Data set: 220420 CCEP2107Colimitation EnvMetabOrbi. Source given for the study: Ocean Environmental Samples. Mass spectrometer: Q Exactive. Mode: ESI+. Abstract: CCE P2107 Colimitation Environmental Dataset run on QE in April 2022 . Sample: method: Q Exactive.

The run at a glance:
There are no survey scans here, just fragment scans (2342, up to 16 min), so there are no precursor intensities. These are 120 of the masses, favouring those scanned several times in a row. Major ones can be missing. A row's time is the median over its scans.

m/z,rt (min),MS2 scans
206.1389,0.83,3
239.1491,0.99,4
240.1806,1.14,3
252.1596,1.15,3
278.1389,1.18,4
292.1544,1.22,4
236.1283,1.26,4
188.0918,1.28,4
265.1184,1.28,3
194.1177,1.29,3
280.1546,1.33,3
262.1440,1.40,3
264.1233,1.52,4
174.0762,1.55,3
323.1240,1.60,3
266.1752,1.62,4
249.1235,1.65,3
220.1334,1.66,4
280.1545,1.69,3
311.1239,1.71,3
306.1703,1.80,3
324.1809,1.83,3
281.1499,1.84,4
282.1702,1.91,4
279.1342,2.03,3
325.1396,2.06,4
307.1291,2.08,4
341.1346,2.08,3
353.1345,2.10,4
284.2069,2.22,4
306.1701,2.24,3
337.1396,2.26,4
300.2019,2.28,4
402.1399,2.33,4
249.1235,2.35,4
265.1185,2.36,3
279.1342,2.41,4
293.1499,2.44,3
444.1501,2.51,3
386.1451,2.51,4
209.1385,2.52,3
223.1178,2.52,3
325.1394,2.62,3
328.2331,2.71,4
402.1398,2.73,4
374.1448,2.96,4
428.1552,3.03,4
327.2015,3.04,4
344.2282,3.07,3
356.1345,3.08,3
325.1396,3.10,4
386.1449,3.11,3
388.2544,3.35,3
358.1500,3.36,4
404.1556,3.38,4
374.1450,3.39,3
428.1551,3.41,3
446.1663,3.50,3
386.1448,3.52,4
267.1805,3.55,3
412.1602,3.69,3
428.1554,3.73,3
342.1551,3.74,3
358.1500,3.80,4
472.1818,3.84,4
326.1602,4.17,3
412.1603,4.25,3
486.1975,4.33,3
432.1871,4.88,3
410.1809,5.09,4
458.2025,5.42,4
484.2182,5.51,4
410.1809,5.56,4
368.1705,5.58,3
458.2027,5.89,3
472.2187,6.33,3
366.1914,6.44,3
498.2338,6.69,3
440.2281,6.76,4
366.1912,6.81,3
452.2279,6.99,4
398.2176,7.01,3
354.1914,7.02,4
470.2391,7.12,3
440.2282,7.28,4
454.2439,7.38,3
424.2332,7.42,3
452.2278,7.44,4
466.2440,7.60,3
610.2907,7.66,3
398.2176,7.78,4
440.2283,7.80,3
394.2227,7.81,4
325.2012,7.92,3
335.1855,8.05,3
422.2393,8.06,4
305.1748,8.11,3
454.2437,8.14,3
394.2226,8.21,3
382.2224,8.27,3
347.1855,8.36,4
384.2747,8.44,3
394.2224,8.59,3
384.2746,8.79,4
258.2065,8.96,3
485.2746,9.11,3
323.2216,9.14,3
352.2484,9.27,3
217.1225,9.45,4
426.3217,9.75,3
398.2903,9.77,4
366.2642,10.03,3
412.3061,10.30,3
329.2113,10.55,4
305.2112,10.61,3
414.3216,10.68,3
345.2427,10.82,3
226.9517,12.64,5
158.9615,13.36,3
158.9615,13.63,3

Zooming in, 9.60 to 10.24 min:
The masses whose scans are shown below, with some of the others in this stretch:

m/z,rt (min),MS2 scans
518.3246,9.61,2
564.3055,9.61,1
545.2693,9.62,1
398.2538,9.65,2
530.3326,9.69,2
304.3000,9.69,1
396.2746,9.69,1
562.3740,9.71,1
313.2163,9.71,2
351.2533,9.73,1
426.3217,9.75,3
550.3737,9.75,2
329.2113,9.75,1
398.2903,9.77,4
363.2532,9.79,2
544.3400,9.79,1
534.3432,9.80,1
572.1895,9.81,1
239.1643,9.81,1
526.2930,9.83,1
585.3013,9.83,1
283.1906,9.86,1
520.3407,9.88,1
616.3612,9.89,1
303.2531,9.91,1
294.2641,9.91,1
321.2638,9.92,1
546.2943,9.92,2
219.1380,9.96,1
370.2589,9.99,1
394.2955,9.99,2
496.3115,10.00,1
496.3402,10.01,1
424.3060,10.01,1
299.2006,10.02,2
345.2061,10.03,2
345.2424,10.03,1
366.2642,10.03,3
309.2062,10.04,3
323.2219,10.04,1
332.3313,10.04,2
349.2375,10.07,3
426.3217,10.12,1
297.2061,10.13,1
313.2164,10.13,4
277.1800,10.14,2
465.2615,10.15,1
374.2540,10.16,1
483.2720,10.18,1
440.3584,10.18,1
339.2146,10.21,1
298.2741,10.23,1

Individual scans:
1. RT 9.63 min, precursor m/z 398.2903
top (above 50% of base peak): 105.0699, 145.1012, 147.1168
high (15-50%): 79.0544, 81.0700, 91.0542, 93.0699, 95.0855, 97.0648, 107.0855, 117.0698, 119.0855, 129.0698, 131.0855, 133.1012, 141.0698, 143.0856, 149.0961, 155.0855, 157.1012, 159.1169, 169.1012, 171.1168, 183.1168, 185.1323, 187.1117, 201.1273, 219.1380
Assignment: C22H40NO5+; most likely C22H36O5 as [M+NH4]+. No structure assigned.
Assigned peaks:
- 79.0544 = C6H7+
- 81.0700 = C6H9+
- 91.0542 = C7H7+
- 93.0699 = C7H9+
- 95.0855 = C7H11+
- 97.0648 = C6H9O+
- 105.0699 = C8H9+
- 107.0855 = C8H11+
- 117.0698 = C9H9+
- 119.0855 = C9H11+
- 129.0698 = C10H9+
- 131.0855 = C10H11+
- 133.1012 = C10H13+
- 141.0698 = C11H9+
- 143.0856 = C11H11+
- 145.1012 = C11H13+
- 147.1168 = C11H15+
- 149.0961 = C10H13O+
- 155.0855 = C12H11+
- 157.1012 = C12H13+
- 159.1169 = C12H15+
- 169.1012 = C13H13+
- 171.1168 = C13H15+
- 183.1168 = C14H15+
- 185.1323 = C14H17+
- 187.1117 = C13H15O+
- 201.1273 = C14H17O+

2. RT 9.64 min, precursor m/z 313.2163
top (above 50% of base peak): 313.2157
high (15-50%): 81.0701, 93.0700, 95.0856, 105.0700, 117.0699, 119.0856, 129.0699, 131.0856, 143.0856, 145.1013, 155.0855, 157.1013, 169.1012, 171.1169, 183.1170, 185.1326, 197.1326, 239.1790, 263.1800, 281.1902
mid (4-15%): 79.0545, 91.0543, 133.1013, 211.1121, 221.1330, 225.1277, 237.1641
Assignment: Composition C21H29O2+; not identified further.
Assigned peaks:
- 79.0545 = C6H7+
- 81.0701 = C6H9+
- 91.0543 = C7H7+
- 93.0700 = C7H9+
- 95.0856 = C7H11+
- 105.0700 = C8H9+
- 117.0699 = C9H9+
- 119.0856 = C9H11+
- 129.0699 = C10H9+
- 131.0856 = C10H11+
- 133.1013 = C10H13+
- 143.0856 = C11H11+
- 145.1013 = C11H13+
- 155.0855 = C12H11+
- 157.1013 = C12H13+
- 169.1012 = C13H13+
- 171.1169 = C13H15+
- 183.1170 = C14H15+
- 185.1326 = C14H17+
- 197.1326 = C15H17+
- 211.1121 = C15H15O+
- 225.1277 = C16H17O+
- 237.1641 = C18H21+
- 239.1790 = C18H23+
- 263.1800 = C20H23+
- 281.1902 = C20H25O+
- 313.2157 = precursor

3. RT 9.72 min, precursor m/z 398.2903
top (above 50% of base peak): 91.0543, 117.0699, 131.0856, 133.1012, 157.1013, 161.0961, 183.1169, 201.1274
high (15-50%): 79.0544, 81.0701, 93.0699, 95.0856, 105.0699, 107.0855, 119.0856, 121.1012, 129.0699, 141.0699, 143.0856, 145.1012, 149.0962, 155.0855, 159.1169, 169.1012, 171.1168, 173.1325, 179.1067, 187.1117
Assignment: Composition C22H40NO5+; not identified further.
Assigned peaks:
- 79.0544 = C6H7+
- 81.0701 = C6H9+
- 91.0543 = C7H7+
- 93.0699 = C7H9+
- 95.0856 = C7H11+
- 105.0699 = C8H9+
- 107.0855 = C8H11+
- 117.0699 = C9H9+
- 119.0856 = C9H11+
- 121.1012 = C9H13+
- 129.0699 = C10H9+
- 131.0856 = C10H11+
- 133.1012 = C10H13+
- 141.0699 = C11H9+
- 143.0856 = C11H11+
- 145.1012 = C11H13+
- 149.0962 = C10H13O+
- 155.0855 = C12H11+
- 157.1013 = C12H13+
- 159.1169 = C12H15+
- 161.0961 = C11H13O+
- 169.1012 = C13H13+
- 171.1168 = C13H15+
- 173.1325 = C13H17+
- 179.1067 = C11H15O2+
- 183.1169 = C14H15+
- 187.1117 = C13H15O+
- 201.1274 = C14H17O+

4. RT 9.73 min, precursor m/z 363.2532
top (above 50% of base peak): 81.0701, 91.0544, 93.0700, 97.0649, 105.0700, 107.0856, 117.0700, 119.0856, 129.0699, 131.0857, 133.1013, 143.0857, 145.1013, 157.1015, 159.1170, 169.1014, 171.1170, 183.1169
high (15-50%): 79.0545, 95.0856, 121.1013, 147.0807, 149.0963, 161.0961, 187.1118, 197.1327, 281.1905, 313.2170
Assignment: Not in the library, but it fragments like Canrenoic acid (CC12CCC(=O)C=C1C=CC1C2CCC2(C)C1CCC2(O)CCC(=O)O) offset by +4.0313 = +H4. That gives C22H34O4 ([M+H]+). The scaffold is a hypothesis.
Assigned peaks:
- 79.0545 = C6H7+
- 81.0701 = C6H9+
- 91.0544 = C7H7+
- 93.0700 = C7H9+
- 95.0856 = C7H11+
- 97.0649 = C6H9O+
- 105.0700 = C8H9+
- 107.0856 = C8H11+
- 117.0700 = C9H9+
- 119.0856 = C9H11+
- 121.1013 = C9H13+
- 129.0699 = C10H9+
- 131.0857 = C10H11+
- 133.1013 = C10H13+
- 143.0857 = C11H11+
- 145.1013 = C11H13+
- 147.0807 = C10H11O+
- 149.0963 = C10H13O+
- 157.1015 = C12H13+
- 159.1170 = C12H15+
- 161.0961 = C11H13O+
- 169.1014 = C13H13+
- 171.1170 = C13H15+
- 183.1169 = C14H15+
- 187.1118 = C13H15O+

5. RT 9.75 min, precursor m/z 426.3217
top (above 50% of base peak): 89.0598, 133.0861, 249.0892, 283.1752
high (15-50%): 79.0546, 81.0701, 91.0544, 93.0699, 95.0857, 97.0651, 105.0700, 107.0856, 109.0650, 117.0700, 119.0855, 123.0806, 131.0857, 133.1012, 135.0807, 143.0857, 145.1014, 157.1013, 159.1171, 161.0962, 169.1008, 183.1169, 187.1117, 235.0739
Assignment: C24H44NO5+; most likely C24H40O5 as [M+NH4]+. No structure assigned.
Assigned peaks:
- 79.0546 = C6H7+
- 81.0701 = C6H9+
- 91.0544 = C7H7+
- 93.0699 = C7H9+
- 95.0857 = C7H11+
- 97.0651 = C6H9O+
- 105.0700 = C8H9+
- 107.0856 = C8H11+
- 109.0650 = C7H9O+
- 117.0700 = C9H9+
- 119.0855 = C9H11+
- 123.0806 = C8H11O+
- 131.0857 = C10H11+
- 133.1012 = C10H13+
- 135.0807 = C9H11O+
- 143.0857 = C11H11+
- 145.1014 = C11H13+
- 157.1013 = C12H13+
- 159.1171 = C12H15+
- 161.0962 = C11H13O+
- 169.1008 = C13H13+
- 183.1169 = C14H15+
- 187.1117 = C13H15O+

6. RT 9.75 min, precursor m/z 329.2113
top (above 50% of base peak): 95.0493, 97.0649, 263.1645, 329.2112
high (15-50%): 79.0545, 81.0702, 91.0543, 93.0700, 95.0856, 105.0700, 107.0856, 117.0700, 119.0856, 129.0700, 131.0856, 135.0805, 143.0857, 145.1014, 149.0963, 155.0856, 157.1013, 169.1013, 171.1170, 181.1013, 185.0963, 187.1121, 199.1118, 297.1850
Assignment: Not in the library, but it fragments like 4-Androsten-11beta-ol-3,17-dione (CC12CC(O)C3C(CC=C4CC(=O)CCC43C)C1CCC2=O) offset by +26.0157 = +C2H2. Likely C21H28O3, observed as [M+H]+. The formula is firmer than the structure.
Assigned peaks:
- 79.0545 = C6H7+
- 81.0702 = C6H9+
- 91.0543 = C7H7+
- 93.0700 = C7H9+
- 95.0493 = C6H7O+
- 95.0856 = C7H11+
- 97.0649 = C6H9O+
- 105.0700 = C8H9+
- 107.0856 = C8H11+
- 117.0700 = C9H9+
- 119.0856 = C9H11+
- 129.0700 = C10H9+
- 131.0856 = C10H11+
- 135.0805 = C9H11O+
- 143.0857 = C11H11+
- 145.1014 = C11H13+
- 149.0963 = C10H13O+
- 155.0856 = C12H11+
- 157.1013 = C12H13+
- 169.1013 = C13H13+
- 171.1170 = C13H15+
- 181.1013 = C14H13+
- 185.0963 = C13H13O+
- 187.1121 = C13H15O+
- 199.1118 = C14H15O+
- 329.2112 = precursor

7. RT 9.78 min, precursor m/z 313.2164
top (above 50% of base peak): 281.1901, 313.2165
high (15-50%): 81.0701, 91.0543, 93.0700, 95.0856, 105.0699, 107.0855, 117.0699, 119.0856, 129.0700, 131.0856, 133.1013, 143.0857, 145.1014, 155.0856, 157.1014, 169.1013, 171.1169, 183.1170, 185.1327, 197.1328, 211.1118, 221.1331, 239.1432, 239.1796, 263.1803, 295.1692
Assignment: Composition C21H29O2+; not identified further.
Assigned peaks:
- 81.0701 = C6H9+
- 91.0543 = C7H7+
- 93.0700 = C7H9+
- 95.0856 = C7H11+
- 105.0699 = C8H9+
- 107.0855 = C8H11+
- 117.0699 = C9H9+
- 119.0856 = C9H11+
- 129.0700 = C10H9+
- 131.0856 = C10H11+
- 133.1013 = C10H13+
- 143.0857 = C11H11+
- 145.1014 = C11H13+
- 155.0856 = C12H11+
- 157.1014 = C12H13+
- 169.1013 = C13H13+
- 171.1169 = C13H15+
- 183.1170 = C14H15+
- 185.1327 = C14H17+
- 197.1328 = C15H17+
- 211.1118 = C15H15O+
- 239.1432 = C17H19O+
- 239.1796 = C18H23+
- 263.1803 = C20H23+
- 281.1901 = C20H25O+
- 313.2165 = precursor

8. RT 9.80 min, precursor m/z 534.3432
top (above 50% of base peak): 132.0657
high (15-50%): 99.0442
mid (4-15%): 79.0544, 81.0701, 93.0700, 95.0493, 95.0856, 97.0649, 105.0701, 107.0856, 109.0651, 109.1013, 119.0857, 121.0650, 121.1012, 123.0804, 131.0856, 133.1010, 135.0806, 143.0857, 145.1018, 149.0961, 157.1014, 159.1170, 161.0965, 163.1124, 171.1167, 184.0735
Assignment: Composition C30H48NO7+; not identified further.
Assigned peaks:
- 79.0544 = C6H7+
- 81.0701 = C6H9+
- 93.0700 = C7H9+
- 95.0493 = C6H7O+
- 95.0856 = C7H11+
- 97.0649 = C6H9O+
- 99.0442 = C5H7O2+
- 105.0701 = C8H9+
- 107.0856 = C8H11+
- 109.0651 = C7H9O+
- 109.1013 = C8H13+
- 119.0857 = C9H11+
- 121.0650 = C8H9O+
- 121.1012 = C9H13+
- 123.0804 = C8H11O+
- 131.0856 = C10H11+
- 132.0657 = C5H10NO3+
- 133.1010 = C10H13+
- 135.0806 = C9H11O+
- 143.0857 = C11H11+
- 145.1018 = C11H13+
- 149.0961 = C10H13O+
- 157.1014 = C12H13+
- 159.1170 = C12H15+
- 161.0965 = C11H13O+
- 163.1124 = C11H15O+
- 171.1167 = C13H15+

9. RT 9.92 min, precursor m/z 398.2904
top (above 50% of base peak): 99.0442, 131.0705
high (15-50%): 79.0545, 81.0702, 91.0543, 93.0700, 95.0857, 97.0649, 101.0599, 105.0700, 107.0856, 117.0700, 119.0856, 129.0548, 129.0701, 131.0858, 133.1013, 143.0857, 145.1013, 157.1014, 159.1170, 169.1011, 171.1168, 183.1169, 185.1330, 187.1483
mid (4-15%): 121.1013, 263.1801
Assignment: Composition C22H40NO5+; not identified further.
Assigned peaks:
- 79.0545 = C6H7+
- 81.0702 = C6H9+
- 91.0543 = C7H7+
- 93.0700 = C7H9+
- 95.0857 = C7H11+
- 97.0649 = C6H9O+
- 99.0442 = C5H7O2+
- 101.0599 = C5H9O2+
- 105.0700 = C8H9+
- 107.0856 = C8H11+
- 117.0700 = C9H9+
- 119.0856 = C9H11+
- 121.1013 = C9H13+
- 129.0548 = C6H9O3+
- 129.0701 = C10H9+
- 131.0705 = C6H11O3+
- 131.0858 = C10H11+
- 133.1013 = C10H13+
- 143.0857 = C11H11+
- 145.1013 = C11H13+
- 157.1014 = C12H13+
- 159.1170 = C12H15+
- 169.1011 = C13H13+
- 171.1168 = C13H15+
- 183.1169 = C14H15+
- 185.1330 = C14H17+
- 187.1483 = C14H19+

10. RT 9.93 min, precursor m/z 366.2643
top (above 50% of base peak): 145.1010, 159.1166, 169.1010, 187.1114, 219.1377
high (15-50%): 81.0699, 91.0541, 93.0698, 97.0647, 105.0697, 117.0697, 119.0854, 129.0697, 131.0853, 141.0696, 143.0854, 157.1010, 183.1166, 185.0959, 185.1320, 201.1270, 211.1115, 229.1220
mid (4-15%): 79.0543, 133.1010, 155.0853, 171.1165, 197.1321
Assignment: Composition C21H36NO4+; not identified further.
Assigned peaks:
- 79.0543 = C6H7+
- 81.0699 = C6H9+
- 91.0541 = C7H7+
- 93.0698 = C7H9+
- 97.0647 = C6H9O+
- 105.0697 = C8H9+
- 117.0697 = C9H9+
- 119.0854 = C9H11+
- 129.0697 = C10H9+
- 131.0853 = C10H11+
- 133.1010 = C10H13+
- 141.0696 = C11H9+
- 143.0854 = C11H11+
- 145.1010 = C11H13+
- 155.0853 = C12H11+
- 157.1010 = C12H13+
- 159.1166 = C12H15+
- 169.1010 = C13H13+
- 171.1165 = C13H15+
- 183.1166 = C14H15+
- 185.0959 = C13H13O+
- 185.1320 = C14H17+
- 187.1114 = C13H15O+
- 197.1321 = C15H17+
- 201.1270 = C14H17O+
- 219.1377 = C14H19O2+

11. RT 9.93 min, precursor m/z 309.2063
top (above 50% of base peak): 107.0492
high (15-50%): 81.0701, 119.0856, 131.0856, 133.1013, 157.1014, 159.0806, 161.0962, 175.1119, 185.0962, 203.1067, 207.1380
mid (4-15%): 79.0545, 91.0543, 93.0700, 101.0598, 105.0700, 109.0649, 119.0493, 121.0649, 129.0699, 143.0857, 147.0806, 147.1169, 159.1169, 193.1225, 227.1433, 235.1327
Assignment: Composition C18H29O4+; not identified further.
Assigned peaks:
- 79.0545 = C6H7+
- 81.0701 = C6H9+
- 91.0543 = C7H7+
- 93.0700 = C7H9+
- 101.0598 = C5H9O2+
- 105.0700 = C8H9+
- 107.0492 = C7H7O+
- 109.0649 = C7H9O+
- 119.0493 = C8H7O+
- 119.0856 = C9H11+
- 121.0649 = C8H9O+
- 129.0699 = C10H9+
- 131.0856 = C10H11+
- 133.1013 = C10H13+
- 143.0857 = C11H11+
- 147.0806 = C10H11O+
- 147.1169 = C11H15+
- 157.1014 = C12H13+
- 159.0806 = C11H11O+
- 159.1169 = C12H15+
- 161.0962 = C11H13O+
- 175.1119 = C12H15O+
- 193.1225 = C12H17O2+
- 207.1380 = C13H19O2+
- 227.1433 = C16H19O+
- 235.1327 = C14H19O3+

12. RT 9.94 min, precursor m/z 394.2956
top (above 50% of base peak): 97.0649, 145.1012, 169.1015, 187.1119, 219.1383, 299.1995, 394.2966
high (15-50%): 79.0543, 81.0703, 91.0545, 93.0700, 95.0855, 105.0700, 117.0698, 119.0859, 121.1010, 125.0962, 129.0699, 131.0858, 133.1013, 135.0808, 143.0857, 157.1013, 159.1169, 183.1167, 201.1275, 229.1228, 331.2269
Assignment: Composition C23H40NO4+; not identified further.
Assigned peaks:
- 79.0543 = C6H7+
- 81.0703 = C6H9+
- 91.0545 = C7H7+
- 93.0700 = C7H9+
- 95.0855 = C7H11+
- 97.0649 = C6H9O+
- 105.0700 = C8H9+
- 117.0698 = C9H9+
- 119.0859 = C9H11+
- 121.1010 = C9H13+
- 125.0962 = C8H13O+
- 129.0699 = C10H9+
- 131.0858 = C10H11+
- 133.1013 = C10H13+
- 135.0808 = C9H11O+
- 143.0857 = C11H11+
- 145.1012 = C11H13+
- 157.1013 = C12H13+
- 159.1169 = C12H15+
- 169.1015 = C13H13+
- 183.1167 = C14H15+
- 187.1119 = C13H15O+
- 201.1275 = C14H17O+
- 219.1383 = C14H19O2+
- 331.2269 = C21H31O3+
- 394.2966 = precursor

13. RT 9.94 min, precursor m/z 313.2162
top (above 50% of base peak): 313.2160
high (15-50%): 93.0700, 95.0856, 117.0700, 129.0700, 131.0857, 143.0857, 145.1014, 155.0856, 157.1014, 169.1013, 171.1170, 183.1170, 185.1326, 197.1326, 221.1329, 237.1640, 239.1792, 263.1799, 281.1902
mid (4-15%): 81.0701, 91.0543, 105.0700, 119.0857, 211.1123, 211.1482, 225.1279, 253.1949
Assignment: Composition C21H29O2+; not identified further.
Assigned peaks:
- 81.0701 = C6H9+
- 91.0543 = C7H7+
- 93.0700 = C7H9+
- 95.0856 = C7H11+
- 105.0700 = C8H9+
- 117.0700 = C9H9+
- 119.0857 = C9H11+
- 129.0700 = C10H9+
- 131.0857 = C10H11+
- 143.0857 = C11H11+
- 145.1014 = C11H13+
- 155.0856 = C12H11+
- 157.1014 = C12H13+
- 169.1013 = C13H13+
- 171.1170 = C13H15+
- 183.1170 = C14H15+
- 185.1326 = C14H17+
- 197.1326 = C15H17+
- 211.1123 = C15H15O+
- 211.1482 = C16H19+
- 225.1279 = C16H17O+
- 237.1640 = C18H21+
- 239.1792 = C18H23+
- 253.1949 = C19H25+
- 263.1799 = C20H23+
- 281.1902 = C20H25O+
- 313.2160 = precursor

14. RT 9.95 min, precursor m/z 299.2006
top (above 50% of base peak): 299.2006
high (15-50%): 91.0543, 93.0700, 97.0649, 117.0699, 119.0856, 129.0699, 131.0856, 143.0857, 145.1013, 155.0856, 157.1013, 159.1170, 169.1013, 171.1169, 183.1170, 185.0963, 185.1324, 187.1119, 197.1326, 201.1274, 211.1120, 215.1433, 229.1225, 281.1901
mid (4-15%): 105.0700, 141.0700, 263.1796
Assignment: Composition C20H27O2+; not identified further.
Assigned peaks:
- 91.0543 = C7H7+
- 93.0700 = C7H9+
- 97.0649 = C6H9O+
- 105.0700 = C8H9+
- 117.0699 = C9H9+
- 119.0856 = C9H11+
- 129.0699 = C10H9+
- 131.0856 = C10H11+
- 141.0700 = C11H9+
- 143.0857 = C11H11+
- 145.1013 = C11H13+
- 155.0856 = C12H11+
- 157.1013 = C12H13+
- 159.1170 = C12H15+
- 169.1013 = C13H13+
- 171.1169 = C13H15+
- 183.1170 = C14H15+
- 185.0963 = C13H13O+
- 185.1324 = C14H17+
- 187.1119 = C13H15O+
- 197.1326 = C15H17+
- 201.1274 = C14H17O+
- 211.1120 = C15H15O+
- 215.1433 = C15H19O+
- 229.1225 = C15H17O2+
- 263.1796 = C20H23+
- 281.1901 = C20H25O+
- 299.2006 = precursor

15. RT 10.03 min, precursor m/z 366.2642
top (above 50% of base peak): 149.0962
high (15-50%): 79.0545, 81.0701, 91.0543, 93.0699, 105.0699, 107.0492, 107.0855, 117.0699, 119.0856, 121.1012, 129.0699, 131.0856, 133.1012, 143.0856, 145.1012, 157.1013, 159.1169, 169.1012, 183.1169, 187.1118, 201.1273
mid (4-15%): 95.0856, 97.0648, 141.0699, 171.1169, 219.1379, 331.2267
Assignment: C21H36NO4+; most likely C21H32O4 as [M+NH4]+. No structure assigned.
Assigned peaks:
- 79.0545 = C6H7+
- 81.0701 = C6H9+
- 91.0543 = C7H7+
- 93.0699 = C7H9+
- 95.0856 = C7H11+
- 97.0648 = C6H9O+
- 105.0699 = C8H9+
- 107.0492 = C7H7O+
- 107.0855 = C8H11+
- 117.0699 = C9H9+
- 119.0856 = C9H11+
- 121.1012 = C9H13+
- 129.0699 = C10H9+
- 131.0856 = C10H11+
- 133.1012 = C10H13+
- 141.0699 = C11H9+
- 143.0856 = C11H11+
- 145.1012 = C11H13+
- 149.0962 = C10H13O+
- 157.1013 = C12H13+
- 159.1169 = C12H15+
- 169.1012 = C13H13+
- 171.1169 = C13H15+
- 183.1169 = C14H15+
- 187.1118 = C13H15O+
- 201.1273 = C14H17O+
- 219.1379 = C14H19O2+
- 331.2267 = C21H31O3+

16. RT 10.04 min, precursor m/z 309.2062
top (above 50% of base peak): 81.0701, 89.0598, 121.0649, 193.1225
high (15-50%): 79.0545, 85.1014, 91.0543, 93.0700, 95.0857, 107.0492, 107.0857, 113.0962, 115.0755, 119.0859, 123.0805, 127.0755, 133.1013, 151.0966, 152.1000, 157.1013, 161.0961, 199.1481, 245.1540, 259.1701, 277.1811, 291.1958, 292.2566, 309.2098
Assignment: Composition C18H29O4+; not identified further.
Assigned peaks:
- 79.0545 = C6H7+
- 81.0701 = C6H9+
- 85.1014 = C6H13+
- 91.0543 = C7H7+
- 93.0700 = C7H9+
- 95.0857 = C7H11+
- 107.0492 = C7H7O+
- 107.0857 = C8H11+
- 113.0962 = C7H13O+
- 115.0755 = C6H11O2+
- 119.0859 = C9H11+
- 121.0649 = C8H9O+
- 123.0805 = C8H11O+
- 127.0755 = C7H11O2+
- 133.1013 = C10H13+
- 151.0966 = C6H15O4+
- 157.1013 = C12H13+
- 161.0961 = C11H13O+
- 193.1225 = C12H17O2+
- 199.1481 = C15H19+
- 245.1540 = C16H21O2+
- 259.1701 = C17H23O2+
- 277.1811 = C17H25O3+
- 291.1958 = C18H27O3+
- 309.2098 = precursor

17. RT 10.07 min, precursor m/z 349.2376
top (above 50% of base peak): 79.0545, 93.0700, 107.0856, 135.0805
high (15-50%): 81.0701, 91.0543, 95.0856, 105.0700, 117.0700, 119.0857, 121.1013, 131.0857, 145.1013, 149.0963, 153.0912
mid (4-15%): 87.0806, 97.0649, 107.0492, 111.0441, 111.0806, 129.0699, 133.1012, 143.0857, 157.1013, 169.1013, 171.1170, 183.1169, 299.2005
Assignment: C21H33O4+; most likely C21H32O4 as [M+H]+. No structure assigned.
Assigned peaks:
- 79.0545 = C6H7+
- 81.0701 = C6H9+
- 87.0806 = C5H11O+
- 91.0543 = C7H7+
- 93.0700 = C7H9+
- 95.0856 = C7H11+
- 97.0649 = C6H9O+
- 105.0700 = C8H9+
- 107.0492 = C7H7O+
- 107.0856 = C8H11+
- 111.0441 = C6H7O2+
- 111.0806 = C7H11O+
- 117.0700 = C9H9+
- 119.0857 = C9H11+
- 121.1013 = C9H13+
- 129.0699 = C10H9+
- 131.0857 = C10H11+
- 133.1012 = C10H13+
- 135.0805 = C9H11O+
- 143.0857 = C11H11+
- 145.1013 = C11H13+
- 149.0963 = C10H13O+
- 153.0912 = C9H13O2+
- 157.1013 = C12H13+
- 169.1013 = C13H13+
- 171.1170 = C13H15+
- 183.1169 = C14H15+
- 299.2005 = C20H27O2+

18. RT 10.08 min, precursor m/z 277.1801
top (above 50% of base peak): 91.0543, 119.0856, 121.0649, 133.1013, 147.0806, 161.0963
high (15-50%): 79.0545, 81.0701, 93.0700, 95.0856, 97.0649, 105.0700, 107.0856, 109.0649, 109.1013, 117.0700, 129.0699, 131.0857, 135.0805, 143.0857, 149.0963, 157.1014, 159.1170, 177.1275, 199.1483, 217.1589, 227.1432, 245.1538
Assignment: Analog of 4-Androsten-11beta-ol-3,17-dione (CC12CC(O)C3C(CCC4=CC(=O)CCC43C)C1CCC2=O); mass difference -26.0157, -C2H2. Formula C17H24O3, [M+H]+. The formula is firmer than the structure.
Assigned peaks:
- 79.0545 = C6H7+
- 81.0701 = C6H9+
- 91.0543 = C7H7+
- 93.0700 = C7H9+
- 95.0856 = C7H11+
- 97.0649 = C6H9O+
- 105.0700 = C8H9+
- 107.0856 = C8H11+
- 109.0649 = C7H9O+
- 109.1013 = C8H13+
- 117.0700 = C9H9+
- 119.0856 = C9H11+
- 121.0649 = C8H9O+
- 129.0699 = C10H9+
- 131.0857 = C10H11+
- 133.1013 = C10H13+
- 135.0805 = C9H11O+
- 143.0857 = C11H11+
- 147.0806 = C10H11O+
- 149.0963 = C10H13O+
- 157.1014 = C12H13+
- 159.1170 = C12H15+
- 161.0963 = C11H13O+

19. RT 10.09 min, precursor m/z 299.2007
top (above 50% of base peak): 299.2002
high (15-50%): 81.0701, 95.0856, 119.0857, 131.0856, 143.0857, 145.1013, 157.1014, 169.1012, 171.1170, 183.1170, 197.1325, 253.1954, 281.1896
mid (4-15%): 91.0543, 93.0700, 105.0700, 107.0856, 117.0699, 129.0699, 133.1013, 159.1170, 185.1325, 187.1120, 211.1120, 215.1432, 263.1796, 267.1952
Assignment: Composition C20H27O2+; not identified further.
Assigned peaks:
- 81.0701 = C6H9+
- 91.0543 = C7H7+
- 93.0700 = C7H9+
- 95.0856 = C7H11+
- 105.0700 = C8H9+
- 107.0856 = C8H11+
- 117.0699 = C9H9+
- 119.0857 = C9H11+
- 129.0699 = C10H9+
- 131.0856 = C10H11+
- 133.1013 = C10H13+
- 143.0857 = C11H11+
- 145.1013 = C11H13+
- 157.1014 = C12H13+
- 159.1170 = C12H15+
- 169.1012 = C13H13+
- 171.1170 = C13H15+
- 183.1170 = C14H15+
- 185.1325 = C14H17+
- 187.1120 = C13H15O+
- 197.1325 = C15H17+
- 211.1120 = C15H15O+
- 215.1432 = C15H19O+
- 253.1954 = C19H25+
- 263.1796 = C20H23+
- 281.1896 = C20H25O+
- 299.2002 = precursor

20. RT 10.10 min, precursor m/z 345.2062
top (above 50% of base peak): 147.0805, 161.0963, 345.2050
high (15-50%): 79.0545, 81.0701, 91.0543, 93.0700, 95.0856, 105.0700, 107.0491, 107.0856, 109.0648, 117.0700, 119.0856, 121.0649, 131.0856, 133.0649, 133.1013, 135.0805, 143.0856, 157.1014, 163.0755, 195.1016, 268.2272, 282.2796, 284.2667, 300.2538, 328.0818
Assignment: Composition C21H29O4+; not identified further.
Assigned peaks:
- 79.0545 = C6H7+
- 81.0701 = C6H9+
- 91.0543 = C7H7+
- 93.0700 = C7H9+
- 95.0856 = C7H11+
- 105.0700 = C8H9+
- 107.0491 = C7H7O+
- 107.0856 = C8H11+
- 109.0648 = C7H9O+
- 117.0700 = C9H9+
- 119.0856 = C9H11+
- 121.0649 = C8H9O+
- 131.0856 = C10H11+
- 133.0649 = C9H9O+
- 133.1013 = C10H13+
- 135.0805 = C9H11O+
- 143.0856 = C11H11+
- 147.0805 = C10H11O+
- 157.1014 = C12H13+
- 161.0963 = C11H13O+
- 163.0755 = C10H11O2+
- 195.1016 = C11H15O3+
- 345.2050 = precursor

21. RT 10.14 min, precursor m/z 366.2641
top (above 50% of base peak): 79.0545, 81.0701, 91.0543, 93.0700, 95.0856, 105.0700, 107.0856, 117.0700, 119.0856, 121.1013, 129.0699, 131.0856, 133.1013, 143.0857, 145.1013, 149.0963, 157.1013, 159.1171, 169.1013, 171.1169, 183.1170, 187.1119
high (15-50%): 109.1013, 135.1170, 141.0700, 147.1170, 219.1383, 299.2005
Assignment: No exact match. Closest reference: 7-ethenyl-1,4a,7-trimethyl-3,4,4b,5,6,9,10,10a-octahydro-2H-phenanthrene-1-carboxylic acid, C=CC1(C)C=C2CCC3C(C)(C(=O)O)CCCC3(C)C2CC1 ([M+NH4]+ 320.2584), shifted by +46.0055 (+CH2O2). So [M+NH4]+ of C21H32O4. Treat the relationship as a lead only.
Assigned peaks:
- 79.0545 = C6H7+
- 81.0701 = C6H9+
- 91.0543 = C7H7+
- 93.0700 = C7H9+
- 95.0856 = C7H11+
- 105.0700 = C8H9+
- 107.0856 = C8H11+
- 109.1013 = C8H13+
- 117.0700 = C9H9+
- 119.0856 = C9H11+
- 121.1013 = C9H13+
- 129.0699 = C10H9+
- 131.0856 = C10H11+
- 133.1013 = C10H13+
- 143.0857 = C11H11+
- 145.1013 = C11H13+
- 147.1170 = C11H15+
- 157.1013 = C12H13+
- 159.1171 = C12H15+
- 169.1013 = C13H13+
- 171.1169 = C13H15+
- 183.1170 = C14H15+
- 219.1383 = C14H19O2+

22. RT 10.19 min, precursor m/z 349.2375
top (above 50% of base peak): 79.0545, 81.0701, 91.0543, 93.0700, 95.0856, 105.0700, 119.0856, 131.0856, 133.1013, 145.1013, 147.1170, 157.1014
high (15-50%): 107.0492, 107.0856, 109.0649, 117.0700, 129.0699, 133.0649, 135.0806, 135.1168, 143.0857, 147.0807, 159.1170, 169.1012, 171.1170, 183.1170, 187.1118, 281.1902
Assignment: C21H33O4+; most likely C21H32O4 as [M+H]+. No structure assigned.
Assigned peaks:
- 79.0545 = C6H7+
- 81.0701 = C6H9+
- 91.0543 = C7H7+
- 93.0700 = C7H9+
- 95.0856 = C7H11+
- 105.0700 = C8H9+
- 107.0492 = C7H7O+
- 107.0856 = C8H11+
- 109.0649 = C7H9O+
- 117.0700 = C9H9+
- 119.0856 = C9H11+
- 129.0699 = C10H9+
- 131.0856 = C10H11+
- 133.0649 = C9H9O+
- 133.1013 = C10H13+
- 135.0806 = C9H11O+
- 135.1168 = C10H15+
- 143.0857 = C11H11+
- 145.1013 = C11H13+
- 147.0807 = C10H11O+
- 147.1170 = C11H15+
- 157.1014 = C12H13+
- 159.1170 = C12H15+
- 169.1012 = C13H13+
- 171.1170 = C13H15+
- 183.1170 = C14H15+
- 187.1118 = C13H15O+
- 281.1902 = C20H25O+

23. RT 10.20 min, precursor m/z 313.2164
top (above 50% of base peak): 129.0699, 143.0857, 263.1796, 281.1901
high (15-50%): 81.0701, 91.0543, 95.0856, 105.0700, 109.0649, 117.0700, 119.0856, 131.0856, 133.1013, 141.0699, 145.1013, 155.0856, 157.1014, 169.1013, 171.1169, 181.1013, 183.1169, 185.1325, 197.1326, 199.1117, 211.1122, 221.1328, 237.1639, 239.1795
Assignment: Composition C21H29O2+; not identified further.
Assigned peaks:
- 81.0701 = C6H9+
- 91.0543 = C7H7+
- 95.0856 = C7H11+
- 105.0700 = C8H9+
- 109.0649 = C7H9O+
- 117.0700 = C9H9+
- 119.0856 = C9H11+
- 129.0699 = C10H9+
- 131.0856 = C10H11+
- 133.1013 = C10H13+
- 141.0699 = C11H9+
- 143.0857 = C11H11+
- 145.1013 = C11H13+
- 155.0856 = C12H11+
- 157.1014 = C12H13+
- 169.1013 = C13H13+
- 171.1169 = C13H15+
- 181.1013 = C14H13+
- 183.1169 = C14H15+
- 185.1325 = C14H17+
- 197.1326 = C15H17+
- 199.1117 = C14H15O+
- 211.1122 = C15H15O+
- 237.1639 = C18H21+
- 239.1795 = C18H23+
- 263.1796 = C20H23+
- 281.1901 = C20H25O+

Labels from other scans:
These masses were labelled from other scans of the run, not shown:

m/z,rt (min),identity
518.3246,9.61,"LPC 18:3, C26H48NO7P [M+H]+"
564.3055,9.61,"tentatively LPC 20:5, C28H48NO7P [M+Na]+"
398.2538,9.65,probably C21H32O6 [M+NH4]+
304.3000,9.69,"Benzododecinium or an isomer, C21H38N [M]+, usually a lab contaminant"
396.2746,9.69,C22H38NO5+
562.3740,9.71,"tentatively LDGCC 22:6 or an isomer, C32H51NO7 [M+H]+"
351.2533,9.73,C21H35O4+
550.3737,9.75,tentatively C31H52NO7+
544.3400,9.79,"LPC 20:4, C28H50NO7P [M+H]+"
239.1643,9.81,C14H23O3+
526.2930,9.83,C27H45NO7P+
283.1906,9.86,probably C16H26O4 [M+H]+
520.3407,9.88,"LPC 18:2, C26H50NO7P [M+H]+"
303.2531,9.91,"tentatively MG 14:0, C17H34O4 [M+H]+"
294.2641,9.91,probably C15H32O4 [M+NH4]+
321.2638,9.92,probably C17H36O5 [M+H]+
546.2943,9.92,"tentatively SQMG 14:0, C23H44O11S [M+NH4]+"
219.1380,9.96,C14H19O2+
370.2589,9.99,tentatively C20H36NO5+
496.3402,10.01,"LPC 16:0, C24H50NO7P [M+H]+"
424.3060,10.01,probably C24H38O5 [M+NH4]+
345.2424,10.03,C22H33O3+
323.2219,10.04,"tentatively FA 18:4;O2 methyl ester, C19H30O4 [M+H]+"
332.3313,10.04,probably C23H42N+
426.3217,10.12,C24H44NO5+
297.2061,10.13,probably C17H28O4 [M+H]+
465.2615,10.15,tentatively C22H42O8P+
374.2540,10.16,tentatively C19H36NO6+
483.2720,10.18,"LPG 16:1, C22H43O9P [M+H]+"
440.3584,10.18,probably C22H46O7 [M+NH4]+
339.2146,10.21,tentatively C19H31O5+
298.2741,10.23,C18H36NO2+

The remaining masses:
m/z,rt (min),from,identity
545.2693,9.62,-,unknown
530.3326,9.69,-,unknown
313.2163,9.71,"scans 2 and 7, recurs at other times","C21H29O2+ (perhaps background, or a peak's tail)"
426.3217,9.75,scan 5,probably C24H40O5 [M+NH4]+
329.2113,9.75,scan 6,probably C21H28O3 [M+H]+
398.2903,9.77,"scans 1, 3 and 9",probably C22H36O5 [M+NH4]+
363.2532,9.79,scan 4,probably C22H34O4 [M+H]+
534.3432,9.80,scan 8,C30H48NO7+
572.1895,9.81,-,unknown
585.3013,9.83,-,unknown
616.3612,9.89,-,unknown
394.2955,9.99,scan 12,C23H40NO4+
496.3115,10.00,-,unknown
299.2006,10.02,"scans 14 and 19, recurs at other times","C20H27O2+ (perhaps background, or a peak's tail)"
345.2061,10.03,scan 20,C21H29O4+
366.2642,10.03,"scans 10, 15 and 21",probably C21H32O4 [M+NH4]+
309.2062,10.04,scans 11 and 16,C18H29O4+
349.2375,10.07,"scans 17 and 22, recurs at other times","probably C21H32O4 [M+H]+ (perhaps background, or a peak's tail)"
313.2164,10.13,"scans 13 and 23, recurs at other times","C21H29O2+ (perhaps background, or a peak's tail)"
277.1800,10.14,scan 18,probably C17H24O3 [M+H]+